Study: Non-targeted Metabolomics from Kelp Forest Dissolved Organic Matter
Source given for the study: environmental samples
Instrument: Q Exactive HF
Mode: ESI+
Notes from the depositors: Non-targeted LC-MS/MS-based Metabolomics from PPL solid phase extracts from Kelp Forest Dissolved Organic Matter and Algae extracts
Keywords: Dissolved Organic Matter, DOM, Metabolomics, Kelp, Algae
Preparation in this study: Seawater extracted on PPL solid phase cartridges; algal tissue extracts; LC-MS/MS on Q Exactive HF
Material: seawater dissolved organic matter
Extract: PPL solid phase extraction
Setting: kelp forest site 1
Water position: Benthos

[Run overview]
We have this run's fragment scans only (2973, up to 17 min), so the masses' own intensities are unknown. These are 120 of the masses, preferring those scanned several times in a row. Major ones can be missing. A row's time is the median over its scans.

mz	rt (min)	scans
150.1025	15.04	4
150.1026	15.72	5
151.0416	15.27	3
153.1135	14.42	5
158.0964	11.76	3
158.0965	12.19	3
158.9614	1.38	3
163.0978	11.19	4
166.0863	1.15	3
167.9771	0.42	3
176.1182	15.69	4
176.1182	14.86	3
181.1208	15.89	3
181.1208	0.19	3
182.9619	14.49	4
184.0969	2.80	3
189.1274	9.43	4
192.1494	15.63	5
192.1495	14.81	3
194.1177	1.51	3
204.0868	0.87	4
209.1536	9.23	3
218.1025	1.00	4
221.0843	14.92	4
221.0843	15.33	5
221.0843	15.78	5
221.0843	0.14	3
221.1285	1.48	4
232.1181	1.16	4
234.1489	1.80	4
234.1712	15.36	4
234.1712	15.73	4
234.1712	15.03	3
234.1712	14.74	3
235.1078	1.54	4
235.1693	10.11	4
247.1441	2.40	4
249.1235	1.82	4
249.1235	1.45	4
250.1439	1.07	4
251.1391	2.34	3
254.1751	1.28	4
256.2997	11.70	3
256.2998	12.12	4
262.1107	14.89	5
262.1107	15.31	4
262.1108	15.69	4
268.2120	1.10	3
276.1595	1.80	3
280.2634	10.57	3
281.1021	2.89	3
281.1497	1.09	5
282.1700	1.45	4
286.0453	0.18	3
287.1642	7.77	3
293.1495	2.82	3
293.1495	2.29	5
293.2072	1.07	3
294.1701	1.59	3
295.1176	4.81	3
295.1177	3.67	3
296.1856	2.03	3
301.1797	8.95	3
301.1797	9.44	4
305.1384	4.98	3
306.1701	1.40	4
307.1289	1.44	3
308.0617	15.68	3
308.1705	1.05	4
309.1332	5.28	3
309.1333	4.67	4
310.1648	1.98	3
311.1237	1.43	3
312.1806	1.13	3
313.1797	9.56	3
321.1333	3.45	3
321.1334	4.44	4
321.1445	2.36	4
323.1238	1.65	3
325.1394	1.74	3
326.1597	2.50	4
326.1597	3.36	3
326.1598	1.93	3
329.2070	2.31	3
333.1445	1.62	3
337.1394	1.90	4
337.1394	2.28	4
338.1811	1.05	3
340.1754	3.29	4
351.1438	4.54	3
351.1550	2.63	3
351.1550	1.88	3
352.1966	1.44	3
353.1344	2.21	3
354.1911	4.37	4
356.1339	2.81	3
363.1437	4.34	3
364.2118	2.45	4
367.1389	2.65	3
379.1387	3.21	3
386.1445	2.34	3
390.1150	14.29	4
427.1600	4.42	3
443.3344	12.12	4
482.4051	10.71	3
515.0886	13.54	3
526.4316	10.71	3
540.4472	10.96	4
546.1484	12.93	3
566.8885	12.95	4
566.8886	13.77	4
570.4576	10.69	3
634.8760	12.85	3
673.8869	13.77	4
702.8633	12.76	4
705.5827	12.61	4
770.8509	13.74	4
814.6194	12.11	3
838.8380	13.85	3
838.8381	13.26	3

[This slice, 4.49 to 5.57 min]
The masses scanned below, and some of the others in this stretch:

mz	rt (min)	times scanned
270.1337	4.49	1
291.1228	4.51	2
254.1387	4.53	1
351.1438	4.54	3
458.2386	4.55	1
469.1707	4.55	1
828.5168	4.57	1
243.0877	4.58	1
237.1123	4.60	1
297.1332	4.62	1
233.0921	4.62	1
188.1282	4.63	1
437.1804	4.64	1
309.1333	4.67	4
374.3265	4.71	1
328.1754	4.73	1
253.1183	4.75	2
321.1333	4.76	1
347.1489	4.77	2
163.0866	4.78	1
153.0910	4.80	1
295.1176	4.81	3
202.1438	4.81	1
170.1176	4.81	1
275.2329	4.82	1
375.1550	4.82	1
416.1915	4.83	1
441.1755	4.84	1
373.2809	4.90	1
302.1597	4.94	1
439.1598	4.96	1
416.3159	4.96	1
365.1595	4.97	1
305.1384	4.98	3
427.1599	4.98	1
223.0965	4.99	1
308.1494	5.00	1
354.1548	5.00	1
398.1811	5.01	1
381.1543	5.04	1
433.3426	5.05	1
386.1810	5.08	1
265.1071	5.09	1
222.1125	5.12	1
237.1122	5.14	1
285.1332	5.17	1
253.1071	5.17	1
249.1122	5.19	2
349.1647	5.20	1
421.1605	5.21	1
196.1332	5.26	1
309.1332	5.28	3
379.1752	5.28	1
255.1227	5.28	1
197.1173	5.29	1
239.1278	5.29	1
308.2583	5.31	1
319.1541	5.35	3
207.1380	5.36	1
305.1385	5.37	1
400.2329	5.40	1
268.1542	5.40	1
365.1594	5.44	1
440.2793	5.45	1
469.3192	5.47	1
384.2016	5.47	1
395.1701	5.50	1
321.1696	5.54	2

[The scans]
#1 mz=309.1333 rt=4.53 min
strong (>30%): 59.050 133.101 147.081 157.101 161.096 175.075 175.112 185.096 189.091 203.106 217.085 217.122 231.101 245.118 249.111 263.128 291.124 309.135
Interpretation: Likely formula C16H20O6 ([M+H]+, ion C16H21O6+).
Fragment ions: m/z 309.135 C16H21O6+ (precursor) | m/z 291.124 C16H19O5+ (H2O lost) | m/z 263.128 C15H19O4+ (CH2O2 lost) | m/z 245.118 C15H17O3+ (CH2O2 + H2O lost) | m/z 203.106 C13H15O2+ | m/z 189.091 C12H13O2+ | m/z 185.096 C13H13O+ | m/z 175.112 C12H15O+ | m/z 175.075 C11H11O2+ | m/z 161.096 C11H13O+ | m/z 157.101 C12H13+ | m/z 147.081 C10H11O+ | m/z 133.101 C10H13+ | m/z 59.050 C3H7O+

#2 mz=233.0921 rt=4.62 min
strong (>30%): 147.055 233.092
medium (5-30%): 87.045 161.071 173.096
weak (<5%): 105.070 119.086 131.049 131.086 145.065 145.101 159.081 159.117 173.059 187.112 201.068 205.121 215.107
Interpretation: Likely formula C12H12N2O3 ([M+H]+, ion C12H13N2O3+).
Fragment ions: m/z 233.092 C12H13N2O3+ (precursor) | m/z 173.059 C11H9O2+ (CH4N2O lost) | m/z 161.071 C9H9N2O+ (C3H4O2 lost) | m/z 159.081 C11H11O+ (CH2N2O2 lost) | m/z 147.055 C8H7N2O+ (C4H6O2 lost) | m/z 145.101 C11H13+ (CN2O3 lost) | m/z 145.065 C10H9O+ (C2H4N2O2 lost) | m/z 131.086 C10H11+ | m/z 87.045 C4H7O2+
Structure candidates for C12H12N2O3 [M+H]+, most likely first: methyl 3-(4-oxoquinazolin-3-yl)propanoate, COC(=O)CCn1cnc2ccccc2c1=O (23%) | something else (77%)

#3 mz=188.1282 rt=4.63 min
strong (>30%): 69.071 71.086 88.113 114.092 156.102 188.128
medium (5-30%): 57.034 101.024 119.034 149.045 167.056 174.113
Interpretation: Likely formula C9H17NO3 ([M+H]+, ion C9H18NO3+).
Fragment ions: m/z 188.128 C9H18NO3+ (precursor) | m/z 174.113 C8H16NO3+ (CH2 lost) | m/z 156.102 C8H14NO2+ (CH4O lost) | m/z 114.092 C6H12NO+ (C3H6O2 lost) | m/z 101.024 C4H5O3+ (C5H13N lost) | m/z 88.113 C5H14N+ | m/z 71.086 C5H11+ | m/z 69.071 C5H9+ | m/z 57.034 C3H5O+

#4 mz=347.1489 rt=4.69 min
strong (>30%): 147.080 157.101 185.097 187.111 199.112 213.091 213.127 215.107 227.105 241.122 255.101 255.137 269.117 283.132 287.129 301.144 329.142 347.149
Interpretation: Likely formula C19H22O6 ([M+H]+, ion C19H23O6+).
Fragment ions: m/z 347.149 C19H23O6+ (precursor) | m/z 301.144 C18H21O4+ (CH2O2 lost) | m/z 287.129 C17H19O4+ (C2H4O2 lost) | m/z 269.117 C17H17O3+ (C2H6O3 lost) | m/z 255.101 C16H15O3+ (C3H8O3 lost) | m/z 241.122 C16H17O2+ | m/z 215.107 C14H15O2+ | m/z 213.127 C15H17O+ | m/z 213.091 C14H13O2+ | m/z 199.112 C14H15O+ | m/z 187.111 C13H15O+ | m/z 185.097 C13H13O+ | m/z 157.101 C12H13+ | m/z 147.080 C10H11O+

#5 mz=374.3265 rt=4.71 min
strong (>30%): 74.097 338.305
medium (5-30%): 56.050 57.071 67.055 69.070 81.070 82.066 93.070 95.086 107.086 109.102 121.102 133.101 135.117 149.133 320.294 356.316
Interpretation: Likely formula C21H43NO4 ([M+H]+, ion C21H44NO4+).
Fragment ions: m/z 149.133 C11H17+ | m/z 135.117 C10H15+ | m/z 133.101 C10H13+ | m/z 121.102 C9H13+ | m/z 109.102 C8H13+ | m/z 107.086 C8H11+ | m/z 95.086 C7H11+ | m/z 93.070 C7H9+ | m/z 82.066 C5H8N+ | m/z 81.070 C6H9+ | m/z 74.097 C4H12N+ | m/z 69.070 C5H9+ | m/z 67.055 C5H7+ | m/z 57.071 C4H9+ | m/z 56.050 C3H6N+

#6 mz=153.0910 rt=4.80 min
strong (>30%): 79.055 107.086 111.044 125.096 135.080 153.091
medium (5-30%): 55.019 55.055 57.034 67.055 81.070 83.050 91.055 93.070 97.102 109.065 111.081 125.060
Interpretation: Composition C9H13O2+; not identified further. Possibly formed in the source.
Fragment ions: m/z 153.091 C9H13O2+ (precursor) | m/z 135.080 C9H11O+ (H2O lost) | m/z 125.096 C8H13O+ (CO lost) | m/z 125.060 C7H9O2+ (C2H4 lost) | m/z 111.081 C7H11O+ (C2H2O lost) | m/z 111.044 C6H7O2+ (C3H6 lost) | m/z 109.065 C7H9O+ (C2H4O lost) | m/z 107.086 C8H11+ (CH2O2 lost) | m/z 97.102 C7H13+ (C2O2 lost) | m/z 93.070 C7H9+ (C2H4O2 lost) | m/z 91.055 C7H7+ (C2H6O2 lost) | m/z 83.050 C5H7O+ (C4H6O lost) | m/z 81.070 C6H9+ (C3H4O2 lost) | m/z 79.055 C6H7+ (C3H6O2 lost) | m/z 67.055 C5H7+ (C4H6O2 lost) | m/z 57.034 C3H5O+ (C6H8O lost) | m/z 55.055 C4H7+ (C5H6O2 lost) | m/z 55.019 C3H3O+ (C6H10O lost)

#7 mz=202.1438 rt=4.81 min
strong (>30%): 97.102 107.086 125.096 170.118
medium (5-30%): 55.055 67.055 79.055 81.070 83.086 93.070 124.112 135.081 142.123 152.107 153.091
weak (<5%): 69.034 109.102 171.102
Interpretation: Composition C10H20NO3+; not identified further. Class: Fatty Acyls.
Fragment ions: m/z 170.118 C9H16NO2+ (CH4O lost) | m/z 153.091 C9H13O2+ | m/z 152.107 C9H14NO+ | m/z 142.123 C8H16NO+ (C2H4O2 lost) | m/z 135.081 C9H11O+ | m/z 125.096 C8H13O+ (C2H7NO2 lost) | m/z 124.112 C8H14N+ (C2H6O3 lost) | m/z 107.086 C8H11+ | m/z 97.102 C7H13+ | m/z 93.070 C7H9+ | m/z 83.086 C6H11+ | m/z 81.070 C6H9+ | m/z 79.055 C6H7+ | m/z 69.034 C4H5O+ | m/z 67.055 C5H7+ | m/z 55.055 C4H7+

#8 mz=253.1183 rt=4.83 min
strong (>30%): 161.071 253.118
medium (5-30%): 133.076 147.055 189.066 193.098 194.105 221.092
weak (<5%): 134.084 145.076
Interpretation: Likely formula C12H16N2O4 ([M+H]+, ion C12H17N2O4+).
Fragment ions: m/z 253.118 C12H17N2O4+ (precursor) | m/z 221.092 C11H13N2O3+ (CH4O lost) | m/z 194.105 C10H14N2O2+• | m/z 193.098 C10H13N2O2+ (C2H4O2 lost) | m/z 189.066 C10H9N2O2+ | m/z 161.071 C9H9N2O+ (C3H8O3 lost) | m/z 147.055 C8H7N2O+ | m/z 145.076 C9H9N2+ | m/z 133.076 C8H9N2+
Structure candidates for C12H16N2O4 [M+H]+, most likely first: methyl 3-[5-(3-methoxy-3-oxopropyl)pyrazin-2-yl]propanoate, COC(=O)CCc1cnc(CCC(=O)OC)cn1 (11%) | something else (89%)

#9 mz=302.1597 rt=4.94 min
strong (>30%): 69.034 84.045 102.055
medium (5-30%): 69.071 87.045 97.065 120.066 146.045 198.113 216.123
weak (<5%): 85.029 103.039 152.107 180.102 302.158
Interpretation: Likely formula C14H23NO6 ([M+H]+, ion C14H24NO6+).
Fragment ions: m/z 302.158 C14H24NO6+ (precursor) | m/z 216.123 C10H18NO4+ (C4H6O2 lost) | m/z 198.113 C10H16NO3+ | m/z 180.102 C10H14NO2+ | m/z 146.045 C5H8NO4+ | m/z 120.066 C4H10NO3+ | m/z 102.055 C4H8NO2+ | m/z 97.065 C6H9O+ | m/z 87.045 C4H7O2+ | m/z 84.045 C4H6NO+ | m/z 69.071 C5H9+ | m/z 69.034 C4H5O+

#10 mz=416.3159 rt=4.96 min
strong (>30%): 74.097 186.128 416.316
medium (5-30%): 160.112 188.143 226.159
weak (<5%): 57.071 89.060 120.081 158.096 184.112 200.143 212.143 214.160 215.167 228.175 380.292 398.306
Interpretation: Composition C26H42NO3+; not identified further.
Fragment ions: m/z 416.316 C26H42NO3+ (precursor) | m/z 398.306 C26H40NO2+ (H2O lost) | m/z 228.175 C16H22N+ | m/z 226.159 C16H20N+ | m/z 214.160 C15H20N+ | m/z 212.143 C15H18N+ | m/z 200.143 C14H18N+ | m/z 188.143 C13H18N+ | m/z 186.128 C13H16N+ | m/z 184.112 C13H14N+ | m/z 160.112 C11H14N+ | m/z 158.096 C11H12N+ | m/z 74.097 C4H12N+ | m/z 57.071 C4H9+

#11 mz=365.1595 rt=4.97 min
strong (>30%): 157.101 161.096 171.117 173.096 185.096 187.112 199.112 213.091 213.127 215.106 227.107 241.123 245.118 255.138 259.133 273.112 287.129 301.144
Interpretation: Likely formula C19H24O7 ([M+H]+, ion C19H25O7+).
Fragment ions: m/z 301.144 C18H21O4+ (CH2O2 + H2O lost) | m/z 287.129 C17H19O4+ (C2H6O3 lost) | m/z 273.112 C16H17O4+ (C3H8O3 lost) | m/z 259.133 C16H19O3+ | m/z 255.138 C17H19O2+ | m/z 245.118 C15H17O3+ | m/z 241.123 C16H17O2+ | m/z 227.107 C15H15O2+ | m/z 213.127 C15H17O+ | m/z 213.091 C14H13O2+ | m/z 199.112 C14H15O+ | m/z 187.112 C13H15O+ | m/z 185.096 C13H13O+ | m/z 173.096 C12H13O+ | m/z 171.117 C13H15+ | m/z 161.096 C11H13O+ | m/z 157.101 C12H13+

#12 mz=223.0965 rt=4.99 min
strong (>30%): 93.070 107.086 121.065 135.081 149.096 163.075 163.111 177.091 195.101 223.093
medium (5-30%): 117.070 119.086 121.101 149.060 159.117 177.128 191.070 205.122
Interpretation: Composition C12H15O4+; not identified further.
Fragment ions: m/z 195.101 C11H15O3+ (CO lost) | m/z 191.070 C11H11O3+ (CH4O lost) | m/z 177.091 C11H13O2+ (CH2O2 lost) | m/z 163.075 C10H11O2+ (C2H4O2 lost) | m/z 149.096 C10H13O+ (C2H2O3 lost) | m/z 149.060 C9H9O2+ (C3H6O2 lost) | m/z 135.081 C9H11O+ (C3H4O3 lost) | m/z 121.101 C9H13+ | m/z 121.065 C8H9O+ | m/z 119.086 C9H11+ | m/z 117.070 C9H9+ | m/z 107.086 C8H11+ | m/z 93.070 C7H9+

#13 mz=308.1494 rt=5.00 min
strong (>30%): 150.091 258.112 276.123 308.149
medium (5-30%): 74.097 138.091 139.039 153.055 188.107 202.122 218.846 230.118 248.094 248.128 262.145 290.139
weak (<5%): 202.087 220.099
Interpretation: Likely formula C16H21NO5 ([M+H]+, ion C16H22NO5+).
Fragment ions: m/z 308.149 C16H22NO5+ (precursor) | m/z 290.139 C16H20NO4+ (H2O lost) | m/z 276.123 C15H18NO4+ (CH4O lost) | m/z 262.145 C15H20NO3+ (CH2O2 lost) | m/z 258.112 C15H16NO3+ | m/z 248.128 C14H18NO3+ (C2H4O2 lost) | m/z 230.118 C14H16NO2+ (C2H6O3 lost) | m/z 202.122 C13H16NO+ | m/z 202.087 C12H12NO2+ | m/z 188.107 C12H14NO+ | m/z 153.055 C8H9O3+ | m/z 150.091 C9H12NO+ | m/z 139.039 C7H7O3+ | m/z 138.091 C8H12NO+ | m/z 74.097 C4H12N+

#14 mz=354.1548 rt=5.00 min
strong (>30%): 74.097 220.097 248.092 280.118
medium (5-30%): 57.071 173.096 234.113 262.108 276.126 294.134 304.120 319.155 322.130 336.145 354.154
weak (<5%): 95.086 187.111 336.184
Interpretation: Composition C17H24NO7+; not identified further.
Fragment ions: m/z 354.154 C17H24NO7+ (precursor) | m/z 336.145 C17H22NO6+ (H2O lost) | m/z 322.130 C16H20NO6+ (CH4O lost) | m/z 304.120 C16H18NO5+ | m/z 294.134 C15H20NO5+ (C2H4O2 lost) | m/z 280.118 C14H18NO5+ (C3H6O2 lost) | m/z 262.108 C14H16NO4+ (C3H8O3 lost) | m/z 248.092 C13H14NO4+ | m/z 234.113 C13H16NO3+ | m/z 220.097 C12H14NO3+ | m/z 187.111 C13H15O+ | m/z 173.096 C12H13O+ | m/z 95.086 C7H11+ | m/z 74.097 C4H12N+ | m/z 57.071 C4H9+

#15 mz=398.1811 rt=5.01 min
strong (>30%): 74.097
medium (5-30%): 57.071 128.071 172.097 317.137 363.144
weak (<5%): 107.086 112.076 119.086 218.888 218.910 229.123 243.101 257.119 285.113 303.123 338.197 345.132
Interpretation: Best ion formula, uncertain: C19H28NO8+.
Fragment ions: m/z 363.144 C19H23O7+ (H2O + NH3 lost) | m/z 285.113 C17H17O4+ | m/z 172.097 C8H14NO3+ | m/z 128.071 C6H10NO2+ | m/z 107.086 C8H11+ | m/z 74.097 C4H12N+ | m/z 57.071 C4H9+

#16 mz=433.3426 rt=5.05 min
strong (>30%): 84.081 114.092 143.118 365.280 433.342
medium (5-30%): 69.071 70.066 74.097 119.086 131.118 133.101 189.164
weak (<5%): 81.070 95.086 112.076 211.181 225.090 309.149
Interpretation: Composition C26H45N2O3+; not identified further.
Fragment ions: m/z 433.342 C26H45N2O3+ (precursor) | m/z 365.280 C21H37N2O3+ (C5H8 lost) | m/z 211.181 C12H23N2O+ | m/z 189.164 C14H21+ | m/z 143.118 C7H15N2O+ | m/z 133.101 C10H13+ | m/z 131.118 C6H15N2O+ | m/z 119.086 C9H11+ | m/z 114.092 C6H12NO+ | m/z 112.076 C6H10NO+ | m/z 95.086 C7H11+ | m/z 84.081 C5H10N+ | m/z 81.070 C6H9+ | m/z 74.097 C4H12N+ | m/z 70.066 C4H8N+ | m/z 69.071 C5H9+

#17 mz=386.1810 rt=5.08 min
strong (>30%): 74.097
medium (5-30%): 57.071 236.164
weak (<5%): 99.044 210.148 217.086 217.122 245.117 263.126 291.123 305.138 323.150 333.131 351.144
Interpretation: Best ion formula, uncertain: C18H28NO8+.
Fragment ions: m/z 351.144 C18H23O7+ (H2O + NH3 lost) | m/z 99.044 C5H7O2+ | m/z 74.097 C4H12N+ | m/z 57.071 C4H9+

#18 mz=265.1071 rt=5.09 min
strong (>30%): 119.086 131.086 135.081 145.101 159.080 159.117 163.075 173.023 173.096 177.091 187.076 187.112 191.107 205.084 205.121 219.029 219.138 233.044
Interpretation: Composition C14H17O5+; not identified further.
Fragment ions: m/z 191.107 C12H15O2+ (C2H2O3 lost) | m/z 187.112 C13H15O+ (CH2O4 lost) | m/z 187.076 C12H11O2+ (C2H6O3 lost) | m/z 177.091 C11H13O2+ (C3H4O3 lost) | m/z 173.096 C12H13O+ (C2H4O4 lost) | m/z 163.075 C10H11O2+ | m/z 159.117 C12H15+ | m/z 159.080 C11H11O+ | m/z 145.101 C11H13+ | m/z 135.081 C9H11O+ | m/z 131.086 C10H11+ | m/z 119.086 C9H11+

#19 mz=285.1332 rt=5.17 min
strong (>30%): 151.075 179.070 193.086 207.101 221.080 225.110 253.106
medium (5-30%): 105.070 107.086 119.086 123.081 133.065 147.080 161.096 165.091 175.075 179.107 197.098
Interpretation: Likely formula C14H20O6 ([M+H]+, ion C14H21O6+).
Fragment ions: m/z 207.101 C12H15O3+ (C2H6O3 lost) | m/z 193.086 C11H13O3+ (C3H8O3 lost) | m/z 179.107 C11H15O2+ | m/z 179.070 C10H11O3+ | m/z 175.075 C11H11O2+ | m/z 165.091 C10H13O2+ | m/z 161.096 C11H13O+ | m/z 151.075 C9H11O2+ | m/z 147.080 C10H11O+ | m/z 133.065 C9H9O+ | m/z 123.081 C8H11O+ | m/z 119.086 C9H11+ | m/z 107.086 C8H11+ | m/z 105.070 C8H9+

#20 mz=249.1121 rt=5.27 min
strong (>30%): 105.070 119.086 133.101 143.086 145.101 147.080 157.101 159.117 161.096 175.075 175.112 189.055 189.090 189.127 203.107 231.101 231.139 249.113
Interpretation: Composition C14H17O4+; not identified further.
Fragment ions: m/z 249.113 C14H17O4+ (precursor) | m/z 203.107 C13H15O2+ (CH2O2 lost) | m/z 189.055 C11H9O3+ (C3H8O lost) | m/z 175.112 C12H15O+ (C2H2O3 lost) | m/z 175.075 C11H11O2+ (C3H6O2 lost) | m/z 161.096 C11H13O+ (C3H4O3 lost) | m/z 159.117 C12H15+ (C2H2O4 lost) | m/z 157.101 C12H13+ (C2H4O4 lost) | m/z 147.080 C10H11O+ | m/z 145.101 C11H13+ | m/z 143.086 C11H11+ | m/z 133.101 C10H13+ | m/z 119.086 C9H11+ | m/z 105.070 C8H9+

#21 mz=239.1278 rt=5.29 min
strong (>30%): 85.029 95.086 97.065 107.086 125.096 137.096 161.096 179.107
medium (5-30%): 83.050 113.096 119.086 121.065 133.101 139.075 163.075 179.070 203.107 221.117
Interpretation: Likely formula C13H18O4 ([M+H]+, ion C13H19O4+).
Fragment ions: m/z 203.107 C13H15O2+ (2 H2O lost) | m/z 179.107 C11H15O2+ (C2H4O2 lost) | m/z 179.070 C10H11O3+ (C3H8O lost) | m/z 163.075 C10H11O2+ (C3H8O2 lost) | m/z 161.096 C11H13O+ (C2H6O3 lost) | m/z 139.075 C8H11O2+ | m/z 137.096 C9H13O+ | m/z 133.101 C10H13+ | m/z 125.096 C8H13O+ | m/z 121.065 C8H9O+ | m/z 119.086 C9H11+ | m/z 113.096 C7H13O+ | m/z 107.086 C8H11+ | m/z 97.065 C6H9O+ | m/z 95.086 C7H11+ | m/z 85.029 C4H5O2+ | m/z 83.050 C5H7O+

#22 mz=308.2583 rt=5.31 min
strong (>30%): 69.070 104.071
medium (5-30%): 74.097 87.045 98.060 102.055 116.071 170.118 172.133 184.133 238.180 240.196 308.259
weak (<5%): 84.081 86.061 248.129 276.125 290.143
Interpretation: Best ion formula, uncertain: C19H34NO2+. The call may need more than this one scan.
Fragment ions: m/z 308.259 C19H34NO2+ (precursor) | m/z 240.196 C14H26NO2+ (C5H8 lost) | m/z 238.180 C14H24NO2+ (C5H10 lost) | m/z 184.133 C10H18NO2+ | m/z 172.133 C9H18NO2+ | m/z 170.118 C9H16NO2+ | m/z 116.071 C5H10NO2+ | m/z 104.071 C4H10NO2+ | m/z 102.055 C4H8NO2+ | m/z 98.060 C5H8NO+ | m/z 87.045 C4H7O2+ | m/z 86.061 C4H8NO+ | m/z 74.097 C4H12N+ | m/z 69.070 C5H9+

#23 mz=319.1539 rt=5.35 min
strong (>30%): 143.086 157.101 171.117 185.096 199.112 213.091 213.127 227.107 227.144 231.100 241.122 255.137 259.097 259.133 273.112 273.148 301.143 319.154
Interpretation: Likely formula C18H22O5 ([M+H]+, ion C18H23O5+).
Fragment ions: m/z 319.154 C18H23O5+ (precursor) | m/z 273.148 C17H21O3+ (CH2O2 lost) | m/z 273.112 C16H17O4+ (C2H6O lost) | m/z 259.133 C16H19O3+ (C2H4O2 lost) | m/z 259.097 C15H15O4+ (C3H8O lost) | m/z 227.144 C16H19O+ (C2H4O4 lost) | m/z 227.107 C15H15O2+ (C3H8O3 lost) | m/z 213.127 C15H17O+ | m/z 213.091 C14H13O2+ | m/z 199.112 C14H15O+ | m/z 185.096 C13H13O+ | m/z 171.117 C13H15+ | m/z 157.101 C12H13+ | m/z 143.086 C11H11+

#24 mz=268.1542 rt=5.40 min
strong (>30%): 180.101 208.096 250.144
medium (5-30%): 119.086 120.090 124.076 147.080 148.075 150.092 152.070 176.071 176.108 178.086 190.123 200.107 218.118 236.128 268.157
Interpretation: Composition C14H22NO4+; not identified further.
Fragment ions: m/z 268.157 C14H22NO4+ (precursor) | m/z 250.144 C14H20NO3+ (H2O lost) | m/z 236.128 C13H18NO3+ (CH4O lost) | m/z 218.118 C13H16NO2+ | m/z 208.096 C11H14NO3+ (C3H8O lost) | m/z 200.107 C13H14NO+ | m/z 190.123 C12H16NO+ (C2H6O3 lost) | m/z 178.086 C10H12NO2+ (C4H10O2 lost) | m/z 176.108 C11H14NO+ (C3H8O3 lost) | m/z 152.070 C8H10NO2+ | m/z 150.092 C9H12NO+ | m/z 147.080 C10H11O+ | m/z 124.076 C7H10NO+ | m/z 119.086 C9H11+

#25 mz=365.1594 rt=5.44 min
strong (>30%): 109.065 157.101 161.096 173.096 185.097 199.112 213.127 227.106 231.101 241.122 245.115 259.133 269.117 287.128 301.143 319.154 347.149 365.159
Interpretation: Likely formula C19H24O7 ([M+H]+, ion C19H25O7+).
Fragment ions: m/z 365.159 C19H25O7+ (precursor) | m/z 287.128 C17H19O4+ (C2H6O3 lost) | m/z 259.133 C16H19O3+ | m/z 241.122 C16H17O2+ | m/z 227.106 C15H15O2+ | m/z 199.112 C14H15O+ | m/z 185.097 C13H13O+ | m/z 173.096 C12H13O+ | m/z 161.096 C11H13O+ | m/z 157.101 C12H13+ | m/z 109.065 C7H9O+

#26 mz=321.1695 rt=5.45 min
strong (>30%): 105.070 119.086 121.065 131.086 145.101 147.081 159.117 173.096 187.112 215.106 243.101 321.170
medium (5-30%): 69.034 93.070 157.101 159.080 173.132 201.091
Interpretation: Likely formula C18H24O5 ([M+H]+, ion C18H25O5+).
Fragment ions: m/z 321.170 C18H25O5+ (precursor) | m/z 243.101 C15H15O3+ | m/z 201.091 C13H13O2+ | m/z 187.112 C13H15O+ | m/z 173.132 C13H17+ | m/z 173.096 C12H13O+ | m/z 159.117 C12H15+ | m/z 159.080 C11H11O+ | m/z 157.101 C12H13+ | m/z 147.081 C10H11O+ | m/z 145.101 C11H13+ | m/z 131.086 C10H11+ | m/z 121.065 C8H9O+ | m/z 119.086 C9H11+ | m/z 105.070 C8H9+ | m/z 93.070 C7H9+ | m/z 69.034 C4H5O+

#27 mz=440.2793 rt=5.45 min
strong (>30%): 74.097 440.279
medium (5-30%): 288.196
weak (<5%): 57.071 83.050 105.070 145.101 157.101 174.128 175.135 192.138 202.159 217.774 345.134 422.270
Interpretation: Composition C27H38NO4+; not identified further.
Fragment ions: m/z 440.279 C27H38NO4+ (precursor) | m/z 422.270 C27H36NO3+ (H2O lost) | m/z 192.138 C12H18NO+ | m/z 174.128 C12H16N+ | m/z 157.101 C12H13+ | m/z 74.097 C4H12N+ | m/z 57.071 C4H9+

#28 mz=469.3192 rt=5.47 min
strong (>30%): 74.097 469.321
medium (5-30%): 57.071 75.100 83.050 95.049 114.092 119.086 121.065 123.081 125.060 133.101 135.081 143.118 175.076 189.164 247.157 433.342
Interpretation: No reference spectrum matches. Formula: undetermined. Low-mass fragments fit 143.118 C7H15N2O+, 135.081 C9H11O+, 125.060 C7H9O2+, 123.081 C8H11O+, 121.065 C8H9O+, 119.086 C9H11+, 114.092 C6H12NO+, 95.049 C6H7O+, 83.050 C5H7O+, 74.097 C4H12N+.

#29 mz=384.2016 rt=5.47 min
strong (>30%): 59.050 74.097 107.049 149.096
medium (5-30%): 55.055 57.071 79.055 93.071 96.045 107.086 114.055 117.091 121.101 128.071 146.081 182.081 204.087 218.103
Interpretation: Composition C19H30NO7+; not identified further.
Fragment ions: m/z 218.103 C9H16NO5+ | m/z 204.087 C8H14NO5+ | m/z 182.081 C9H12NO3+ | m/z 149.096 C10H13O+ | m/z 146.081 C6H12NO3+ | m/z 128.071 C6H10NO2+ | m/z 121.101 C9H13+ | m/z 117.091 C6H13O2+ | m/z 114.055 C5H8NO2+ | m/z 107.086 C8H11+ | m/z 107.049 C7H7O+ | m/z 96.045 C5H6NO+ | m/z 93.071 C7H9+ | m/z 79.055 C6H7+ | m/z 74.097 C4H12N+ | m/z 59.050 C3H7O+ | m/z 57.071 C4H9+ | m/z 55.055 C4H7+

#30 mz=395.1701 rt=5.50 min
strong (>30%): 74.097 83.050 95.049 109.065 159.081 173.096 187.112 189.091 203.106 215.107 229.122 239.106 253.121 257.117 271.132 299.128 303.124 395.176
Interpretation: Best ion formula, uncertain: C20H27O8+.
Fragment ions: m/z 303.124 C17H19O5+ (C3H8O3 lost) | m/z 299.128 C18H19O4+ | m/z 229.122 C15H17O2+ | m/z 215.107 C14H15O2+ | m/z 203.106 C13H15O2+ | m/z 189.091 C12H13O2+ | m/z 187.112 C13H15O+ | m/z 173.096 C12H13O+ | m/z 159.081 C11H11O+ | m/z 109.065 C7H9O+ | m/z 95.049 C6H7O+ | m/z 83.050 C5H7O+

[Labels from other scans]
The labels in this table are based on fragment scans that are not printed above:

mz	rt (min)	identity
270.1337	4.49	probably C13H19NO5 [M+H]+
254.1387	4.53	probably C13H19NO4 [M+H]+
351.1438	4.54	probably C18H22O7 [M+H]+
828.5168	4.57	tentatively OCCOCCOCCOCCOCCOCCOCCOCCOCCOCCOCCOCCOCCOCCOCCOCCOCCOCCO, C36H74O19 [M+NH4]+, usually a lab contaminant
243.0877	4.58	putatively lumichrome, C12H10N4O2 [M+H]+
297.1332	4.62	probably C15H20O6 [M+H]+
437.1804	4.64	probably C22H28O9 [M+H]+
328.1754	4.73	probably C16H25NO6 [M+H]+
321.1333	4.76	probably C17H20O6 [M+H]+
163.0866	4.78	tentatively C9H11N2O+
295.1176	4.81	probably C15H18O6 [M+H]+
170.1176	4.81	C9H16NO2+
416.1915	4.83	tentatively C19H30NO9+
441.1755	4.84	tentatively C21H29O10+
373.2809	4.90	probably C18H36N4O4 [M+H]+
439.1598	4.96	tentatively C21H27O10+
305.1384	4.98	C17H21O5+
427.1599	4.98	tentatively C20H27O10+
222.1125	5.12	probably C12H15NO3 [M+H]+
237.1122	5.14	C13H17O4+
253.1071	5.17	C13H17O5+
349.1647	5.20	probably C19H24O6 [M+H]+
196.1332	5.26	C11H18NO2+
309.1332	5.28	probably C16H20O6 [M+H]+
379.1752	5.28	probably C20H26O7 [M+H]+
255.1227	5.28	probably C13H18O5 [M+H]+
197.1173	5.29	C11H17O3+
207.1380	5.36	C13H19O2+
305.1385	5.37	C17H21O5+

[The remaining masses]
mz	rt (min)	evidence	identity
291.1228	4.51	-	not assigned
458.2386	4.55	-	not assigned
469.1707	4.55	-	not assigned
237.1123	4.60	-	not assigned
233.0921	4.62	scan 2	probably C12H12N2O3 [M+H]+
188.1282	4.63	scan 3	probably C9H17NO3 [M+H]+
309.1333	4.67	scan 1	probably C16H20O6 [M+H]+
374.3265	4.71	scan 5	probably C21H43NO4 [M+H]+
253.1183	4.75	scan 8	probably C12H16N2O4 [M+H]+
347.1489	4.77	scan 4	probably C19H22O6 [M+H]+
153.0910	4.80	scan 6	C9H13O2+
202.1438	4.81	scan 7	C10H20NO3+
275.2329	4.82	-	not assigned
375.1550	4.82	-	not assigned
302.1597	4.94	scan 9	probably C14H23NO6 [M+H]+
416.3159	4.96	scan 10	C26H42NO3+
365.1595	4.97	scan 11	probably C19H24O7 [M+H]+
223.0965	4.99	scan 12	C12H15O4+
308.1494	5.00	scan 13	probably C16H21NO5 [M+H]+
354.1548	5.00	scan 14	C17H24NO7+
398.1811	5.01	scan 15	tentatively C19H28NO8+
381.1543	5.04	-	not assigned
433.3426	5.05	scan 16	C26H45N2O3+
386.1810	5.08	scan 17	tentatively C18H28NO8+
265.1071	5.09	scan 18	C14H17O5+
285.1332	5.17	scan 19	probably C14H20O6 [M+H]+
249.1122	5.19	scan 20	C14H17O4+
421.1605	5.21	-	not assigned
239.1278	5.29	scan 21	probably C13H18O4 [M+H]+
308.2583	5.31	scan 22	tentatively C19H34NO2+
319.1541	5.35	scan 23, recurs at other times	probably C18H22O5 [M+H]+ (perhaps background, or a peak's tail)
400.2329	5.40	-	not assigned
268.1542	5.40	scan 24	C14H22NO4+
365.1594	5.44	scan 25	probably C19H24O7 [M+H]+
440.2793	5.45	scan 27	C27H38NO4+
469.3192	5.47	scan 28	not assigned
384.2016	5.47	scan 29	C19H30NO7+
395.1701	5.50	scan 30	tentatively C20H27O8+
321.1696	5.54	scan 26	probably C18H24O5 [M+H]+